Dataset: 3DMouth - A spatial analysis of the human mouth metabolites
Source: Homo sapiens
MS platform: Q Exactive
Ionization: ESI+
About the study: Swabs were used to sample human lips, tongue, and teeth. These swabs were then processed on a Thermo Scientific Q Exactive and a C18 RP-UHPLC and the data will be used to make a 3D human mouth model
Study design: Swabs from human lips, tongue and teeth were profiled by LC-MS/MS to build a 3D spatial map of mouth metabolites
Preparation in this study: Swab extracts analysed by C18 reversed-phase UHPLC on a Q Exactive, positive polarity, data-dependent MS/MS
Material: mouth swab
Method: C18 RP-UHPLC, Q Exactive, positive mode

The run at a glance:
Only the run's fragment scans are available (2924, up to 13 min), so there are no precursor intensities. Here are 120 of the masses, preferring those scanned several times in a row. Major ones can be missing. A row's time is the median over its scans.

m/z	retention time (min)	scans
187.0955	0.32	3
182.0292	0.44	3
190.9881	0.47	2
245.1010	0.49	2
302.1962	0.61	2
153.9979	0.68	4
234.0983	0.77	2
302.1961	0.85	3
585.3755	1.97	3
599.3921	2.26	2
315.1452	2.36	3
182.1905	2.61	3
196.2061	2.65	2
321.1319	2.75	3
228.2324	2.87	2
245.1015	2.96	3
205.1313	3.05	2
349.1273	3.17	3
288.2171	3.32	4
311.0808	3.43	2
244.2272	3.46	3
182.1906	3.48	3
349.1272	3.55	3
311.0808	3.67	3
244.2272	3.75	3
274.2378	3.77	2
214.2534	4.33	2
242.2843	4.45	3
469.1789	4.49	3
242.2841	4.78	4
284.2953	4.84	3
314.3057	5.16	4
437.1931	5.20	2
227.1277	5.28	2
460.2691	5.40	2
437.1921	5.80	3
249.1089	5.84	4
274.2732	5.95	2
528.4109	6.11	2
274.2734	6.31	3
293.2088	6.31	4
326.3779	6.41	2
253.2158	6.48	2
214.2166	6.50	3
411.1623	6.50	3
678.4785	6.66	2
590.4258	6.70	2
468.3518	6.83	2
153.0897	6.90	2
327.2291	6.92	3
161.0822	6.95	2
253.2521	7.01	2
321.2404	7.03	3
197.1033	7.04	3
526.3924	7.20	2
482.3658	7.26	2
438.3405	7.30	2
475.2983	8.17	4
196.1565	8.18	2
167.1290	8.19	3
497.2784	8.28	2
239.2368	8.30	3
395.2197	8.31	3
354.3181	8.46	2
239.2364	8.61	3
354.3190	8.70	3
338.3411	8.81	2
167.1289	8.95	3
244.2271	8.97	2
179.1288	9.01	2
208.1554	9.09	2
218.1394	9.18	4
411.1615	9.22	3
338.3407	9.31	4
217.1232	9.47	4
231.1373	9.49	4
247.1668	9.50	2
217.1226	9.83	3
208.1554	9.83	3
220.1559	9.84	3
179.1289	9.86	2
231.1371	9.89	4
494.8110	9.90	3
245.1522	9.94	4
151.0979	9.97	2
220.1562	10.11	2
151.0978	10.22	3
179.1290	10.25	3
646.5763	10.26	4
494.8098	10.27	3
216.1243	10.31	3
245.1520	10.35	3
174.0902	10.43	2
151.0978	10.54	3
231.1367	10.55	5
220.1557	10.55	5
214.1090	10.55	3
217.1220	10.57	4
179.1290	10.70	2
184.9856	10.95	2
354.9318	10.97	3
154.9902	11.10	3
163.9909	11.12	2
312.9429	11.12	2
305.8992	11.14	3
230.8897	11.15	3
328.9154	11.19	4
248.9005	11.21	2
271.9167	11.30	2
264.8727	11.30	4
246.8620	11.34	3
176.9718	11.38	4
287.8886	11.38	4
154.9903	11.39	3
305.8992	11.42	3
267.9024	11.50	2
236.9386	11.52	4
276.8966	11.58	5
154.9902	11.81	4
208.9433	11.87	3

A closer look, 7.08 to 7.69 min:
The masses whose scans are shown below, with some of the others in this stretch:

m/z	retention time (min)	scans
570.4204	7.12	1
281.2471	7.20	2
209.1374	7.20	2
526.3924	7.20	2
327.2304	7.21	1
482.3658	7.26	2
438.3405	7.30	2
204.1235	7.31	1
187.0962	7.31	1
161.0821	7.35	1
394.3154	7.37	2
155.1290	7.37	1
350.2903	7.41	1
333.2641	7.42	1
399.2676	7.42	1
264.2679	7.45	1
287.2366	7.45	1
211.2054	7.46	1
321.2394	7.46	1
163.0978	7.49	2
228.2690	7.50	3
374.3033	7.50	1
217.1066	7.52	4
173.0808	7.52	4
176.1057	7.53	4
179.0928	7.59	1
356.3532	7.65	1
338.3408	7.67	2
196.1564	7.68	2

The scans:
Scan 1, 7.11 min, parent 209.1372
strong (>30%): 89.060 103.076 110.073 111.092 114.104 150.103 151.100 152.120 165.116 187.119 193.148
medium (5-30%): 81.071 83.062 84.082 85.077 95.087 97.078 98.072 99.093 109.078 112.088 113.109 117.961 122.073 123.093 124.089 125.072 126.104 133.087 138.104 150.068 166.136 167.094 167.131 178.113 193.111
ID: Low-mass fragments fit 113.109 C6H13N2+, 111.092 C6H11N2+, 99.093 C5H11N2+, 97.078 C5H9N2+, 95.087 C7H11+, 89.060 C4H9O2+, 85.077 C4H9N2+, 84.082 C5H10N+, 83.062 C4H7N2+, 81.071 C6H9+. Possible markers: 89.060 (polyethylene glycol unit), 84.082 (lysine or pipecolate immonium).

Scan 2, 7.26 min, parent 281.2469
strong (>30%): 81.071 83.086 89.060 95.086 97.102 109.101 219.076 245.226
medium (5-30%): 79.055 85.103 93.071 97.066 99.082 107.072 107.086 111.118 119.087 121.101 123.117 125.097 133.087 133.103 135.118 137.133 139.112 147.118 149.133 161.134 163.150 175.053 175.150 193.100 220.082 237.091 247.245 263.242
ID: Ion formula C18H33O2+; adduct and structure open. Likely class: Fatty Acyls.
Annotated peaks: m/z 245.226 C18H29+ | m/z 163.150 C12H19+ | m/z 149.133 C11H17+ | m/z 147.118 C11H15+ | m/z 139.112 C9H15O+ | m/z 137.133 C10H17+ | m/z 135.118 C10H15+ | m/z 133.103 C10H13+ | m/z 125.097 C8H13O+ | m/z 123.117 C9H15+ | m/z 121.101 C9H13+ | m/z 119.087 C9H11+ | m/z 111.118 C8H15+ | m/z 109.101 C8H13+ | m/z 107.086 C8H11+ | m/z 99.082 C6H11O+ | m/z 97.102 C7H13+ | m/z 97.066 C6H9O+ | m/z 95.086 C7H11+ | m/z 93.071 C7H9+ | m/z 85.103 C6H13+ | m/z 83.086 C6H11+ | m/z 81.071 C6H9+ | m/z 79.055 C6H7+

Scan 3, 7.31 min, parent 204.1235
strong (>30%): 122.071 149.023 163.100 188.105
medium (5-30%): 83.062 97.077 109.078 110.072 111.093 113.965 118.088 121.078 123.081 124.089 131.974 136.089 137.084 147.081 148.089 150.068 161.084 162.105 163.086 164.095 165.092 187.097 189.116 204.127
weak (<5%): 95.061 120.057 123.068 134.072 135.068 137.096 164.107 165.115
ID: Best ion formula, uncertain: C10H14N5+. Another ion of the same compound would help confirm this.

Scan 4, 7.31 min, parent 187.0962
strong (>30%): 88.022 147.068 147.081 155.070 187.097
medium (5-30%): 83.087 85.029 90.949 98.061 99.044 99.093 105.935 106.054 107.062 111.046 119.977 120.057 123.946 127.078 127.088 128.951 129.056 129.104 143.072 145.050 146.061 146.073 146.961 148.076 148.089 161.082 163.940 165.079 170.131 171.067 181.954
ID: Losses from the precursor: CH4O to 155.070, C3H6 to 145.050. Low-mass fragments fit 129.104 C6H13N2O+, 127.088 C6H11N2O+, 111.046 C6H7O2+, 85.029 C4H5O2+, 83.087 C6H11+.

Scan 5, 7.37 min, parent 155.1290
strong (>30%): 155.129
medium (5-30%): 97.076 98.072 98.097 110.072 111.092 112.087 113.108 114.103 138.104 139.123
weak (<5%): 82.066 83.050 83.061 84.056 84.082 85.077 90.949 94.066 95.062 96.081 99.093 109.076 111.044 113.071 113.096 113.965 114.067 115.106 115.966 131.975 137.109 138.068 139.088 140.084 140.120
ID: Ion formula C7H15N4+; adduct and structure open.
Annotated peaks: m/z 155.129 C7H15N4+ precursor | m/z 138.104 C7H12N3+ | m/z 114.103 C5H12N3+ | m/z 113.108 C6H13N2+ | m/z 112.087 C5H10N3+ | m/z 111.092 C6H11N2+ | m/z 110.072 C5H8N3+ | m/z 109.076 C6H9N2+ | m/z 99.093 C5H11N2+ | m/z 98.097 C6H12N+ | m/z 98.072 C4H8N3+ | m/z 97.076 C5H9N2+ | m/z 96.081 C6H10N+ | m/z 95.062 C5H7N2+ | m/z 94.066 C6H8N+ | m/z 85.077 C4H9N2+ | m/z 84.082 C5H10N+ | m/z 84.056 C3H6N3+ | m/z 83.061 C4H7N2+ | m/z 82.066 C5H8N+

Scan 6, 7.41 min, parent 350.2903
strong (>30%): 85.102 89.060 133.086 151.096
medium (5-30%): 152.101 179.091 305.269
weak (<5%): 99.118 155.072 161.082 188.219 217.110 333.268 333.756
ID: Likely formula C18H36O5 ([M+NH4]+, ion C18H40NO5+).
Chance of each structure for C18H36O5 [M+NH4]+: 15% CCCCCCCCCCCOCCOCCOCCOC=O (in silico) | 85% none of these
Annotated peaks: m/z 305.269 C17H37O4+ | m/z 179.091 C7H15O5+ | m/z 161.082 C7H13O4+ | m/z 155.072 C8H11O3+ | m/z 151.096 C6H15O4+ | m/z 99.118 C7H15+ | m/z 85.102 C6H13+

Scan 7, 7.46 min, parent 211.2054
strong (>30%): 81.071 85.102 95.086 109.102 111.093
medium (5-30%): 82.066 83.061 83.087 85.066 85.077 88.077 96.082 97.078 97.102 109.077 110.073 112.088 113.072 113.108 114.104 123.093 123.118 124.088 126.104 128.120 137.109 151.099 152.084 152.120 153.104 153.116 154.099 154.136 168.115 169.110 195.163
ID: Best ion formula, uncertain: C14H27O+.
Annotated peaks: m/z 123.118 C9H15+ | m/z 109.102 C8H13+ | m/z 97.102 C7H13+ | m/z 95.086 C7H11+ | m/z 85.102 C6H13+ | m/z 85.066 C5H9O+ | m/z 83.087 C6H11+ | m/z 81.071 C6H9+

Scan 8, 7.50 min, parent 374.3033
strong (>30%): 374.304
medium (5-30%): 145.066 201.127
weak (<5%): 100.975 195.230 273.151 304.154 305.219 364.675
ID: Ion formula C22H41NNaO2+; adduct and structure open. Another ion of the same compound would help confirm this.

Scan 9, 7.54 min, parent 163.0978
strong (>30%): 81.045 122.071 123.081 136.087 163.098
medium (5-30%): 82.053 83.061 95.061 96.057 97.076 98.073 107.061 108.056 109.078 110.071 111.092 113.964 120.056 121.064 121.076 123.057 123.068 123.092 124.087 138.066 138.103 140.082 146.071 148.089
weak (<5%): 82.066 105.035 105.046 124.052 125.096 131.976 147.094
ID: Ion formula C8H11N4+; adduct and structure open.
Annotated peaks: m/z 163.098 C8H11N4+ precursor | m/z 146.071 C8H8N3+ | m/z 136.087 C7H10N3+ | m/z 124.087 C6H10N3+ | m/z 123.092 C7H11N2+ | m/z 123.081 C6H9N3+• | m/z 123.068 C5H7N4+ | m/z 122.071 C6H8N3+ | m/z 121.076 C7H9N2+ | m/z 120.056 C6H6N3+ | m/z 110.071 C5H8N3+ | m/z 109.078 C6H9N2+ | m/z 108.056 C5H6N3+ | m/z 107.061 C6H7N2+ | m/z 98.073 C4H8N3+ | m/z 97.076 C5H9N2+ | m/z 96.057 C4H6N3+ | m/z 95.061 C5H7N2+ | m/z 83.061 C4H7N2+ | m/z 82.066 C5H8N+ | m/z 81.045 C4H5N2+

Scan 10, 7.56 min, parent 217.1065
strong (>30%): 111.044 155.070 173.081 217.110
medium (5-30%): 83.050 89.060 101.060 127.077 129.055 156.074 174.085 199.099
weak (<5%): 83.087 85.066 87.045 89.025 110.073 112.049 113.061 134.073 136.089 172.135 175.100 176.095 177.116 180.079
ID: Ion formula C10H17O5+; adduct and structure open.
Annotated peaks: m/z 217.110 C10H17O5+ precursor | m/z 173.081 C8H13O4+ | m/z 155.070 C8H11O3+ | m/z 129.055 C6H9O3+ | m/z 127.077 C7H11O2+ | m/z 111.044 C6H7O2+ | m/z 101.060 C5H9O2+ | m/z 89.060 C4H9O2+ | m/z 83.050 C5H7O+

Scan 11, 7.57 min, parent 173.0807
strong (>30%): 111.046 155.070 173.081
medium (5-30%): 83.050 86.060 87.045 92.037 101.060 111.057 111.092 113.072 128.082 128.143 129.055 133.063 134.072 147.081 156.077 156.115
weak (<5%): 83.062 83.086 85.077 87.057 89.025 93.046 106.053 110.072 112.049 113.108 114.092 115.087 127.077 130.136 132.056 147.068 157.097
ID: Ion formula C8H13O4+; adduct and structure open. Possibly formed in the source.
Annotated peaks: m/z 173.081 C8H13O4+ precursor | m/z 155.070 C8H11O3+ | m/z 129.055 C6H9O3+ | m/z 127.077 C7H11O2+ | m/z 111.046 C6H7O2+ | m/z 101.060 C5H9O2+ | m/z 89.025 C3H5O3+ | m/z 87.045 C4H7O2+ | m/z 83.086 C6H11+ | m/z 83.050 C5H7O+

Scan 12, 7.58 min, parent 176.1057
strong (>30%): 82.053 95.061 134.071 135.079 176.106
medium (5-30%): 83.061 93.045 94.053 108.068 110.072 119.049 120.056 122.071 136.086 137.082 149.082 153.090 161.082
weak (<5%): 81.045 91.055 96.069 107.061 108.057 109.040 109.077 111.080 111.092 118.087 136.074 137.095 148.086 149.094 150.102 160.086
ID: Unassigned.

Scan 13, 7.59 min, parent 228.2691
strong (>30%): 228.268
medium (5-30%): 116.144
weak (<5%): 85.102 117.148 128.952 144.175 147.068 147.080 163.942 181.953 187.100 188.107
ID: Ion formula C15H34N+; adduct and structure open. Likely class: Organonitrogen compounds.
Annotated peaks: m/z 228.268 C15H34N+ precursor | m/z 116.144 C7H18N+

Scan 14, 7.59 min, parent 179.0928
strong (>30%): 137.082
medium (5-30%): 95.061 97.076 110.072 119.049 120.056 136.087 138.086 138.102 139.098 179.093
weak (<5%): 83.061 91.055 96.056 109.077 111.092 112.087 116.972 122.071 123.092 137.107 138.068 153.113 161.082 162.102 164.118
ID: Ion formula C8H11N4O+; adduct and structure open.
Annotated peaks: m/z 179.093 C8H11N4O+ precursor | m/z 137.082 C6H9N4+ | m/z 136.087 C7H10N3+ | m/z 120.056 C6H6N3+ | m/z 110.072 C5H8N3+ | m/z 97.076 C5H9N2+ | m/z 95.061 C5H7N2+

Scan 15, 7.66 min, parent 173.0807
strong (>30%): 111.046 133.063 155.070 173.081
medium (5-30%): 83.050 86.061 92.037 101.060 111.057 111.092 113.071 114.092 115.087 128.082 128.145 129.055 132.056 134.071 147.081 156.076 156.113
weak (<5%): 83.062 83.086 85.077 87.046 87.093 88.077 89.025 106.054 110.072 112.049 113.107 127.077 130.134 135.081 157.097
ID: Ion formula C8H13O4+; adduct and structure open. Possibly formed in the source.

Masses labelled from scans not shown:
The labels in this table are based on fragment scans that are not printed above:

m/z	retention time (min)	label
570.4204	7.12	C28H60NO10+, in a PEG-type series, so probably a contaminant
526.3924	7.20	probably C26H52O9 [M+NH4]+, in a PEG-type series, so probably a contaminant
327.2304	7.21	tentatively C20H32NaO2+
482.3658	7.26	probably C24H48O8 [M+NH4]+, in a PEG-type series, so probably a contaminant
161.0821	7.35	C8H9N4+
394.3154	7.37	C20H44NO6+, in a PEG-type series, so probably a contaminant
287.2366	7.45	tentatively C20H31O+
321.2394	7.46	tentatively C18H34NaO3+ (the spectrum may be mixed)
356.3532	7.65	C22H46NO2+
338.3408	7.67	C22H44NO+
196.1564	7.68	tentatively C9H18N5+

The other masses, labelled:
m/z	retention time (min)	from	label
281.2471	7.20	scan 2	C18H33O2+
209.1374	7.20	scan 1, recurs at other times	unlabelled (perhaps background, or a peak's tail)
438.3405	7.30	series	probably a PEG-type polymer or detergent, one of a series with steps of C2H4O
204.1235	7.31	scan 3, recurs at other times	tentatively C10H14N5+ (perhaps background, or a peak's tail)
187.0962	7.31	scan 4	unlabelled
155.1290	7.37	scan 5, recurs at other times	C7H15N4+ (perhaps background, or a peak's tail)
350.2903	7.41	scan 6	probably C18H36O5 [M+NH4]+, in a PEG-type series, so probably a contaminant
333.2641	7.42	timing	probably [M+H]+ of the molecule that gives 350.2903 (C18H36O5), in a PEG-type series, so probably a contaminant
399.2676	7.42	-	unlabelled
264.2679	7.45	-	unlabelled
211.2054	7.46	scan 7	tentatively C14H27O+
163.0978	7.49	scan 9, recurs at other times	C8H11N4+ (perhaps background, or a peak's tail)
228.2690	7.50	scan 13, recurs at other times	C15H34N+ (perhaps background, or a peak's tail)
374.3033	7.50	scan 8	probably C22H41NNaO2+
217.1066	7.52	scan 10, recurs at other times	C10H17O5+ (perhaps background, or a peak's tail)
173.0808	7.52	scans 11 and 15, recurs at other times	C8H13O4+ (perhaps background, or a peak's tail)
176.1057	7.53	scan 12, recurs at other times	unlabelled (perhaps background, or a peak's tail)
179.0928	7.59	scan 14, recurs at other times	C8H11N4O+ (perhaps background, or a peak's tail)

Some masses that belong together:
- At 7.41 min, 2 masses probably come from one molecule, C18H36O5, in a PEG-type series, so probably a contaminant: 350.2903 [M+NH4]+ and 333.2641 [M+H]+.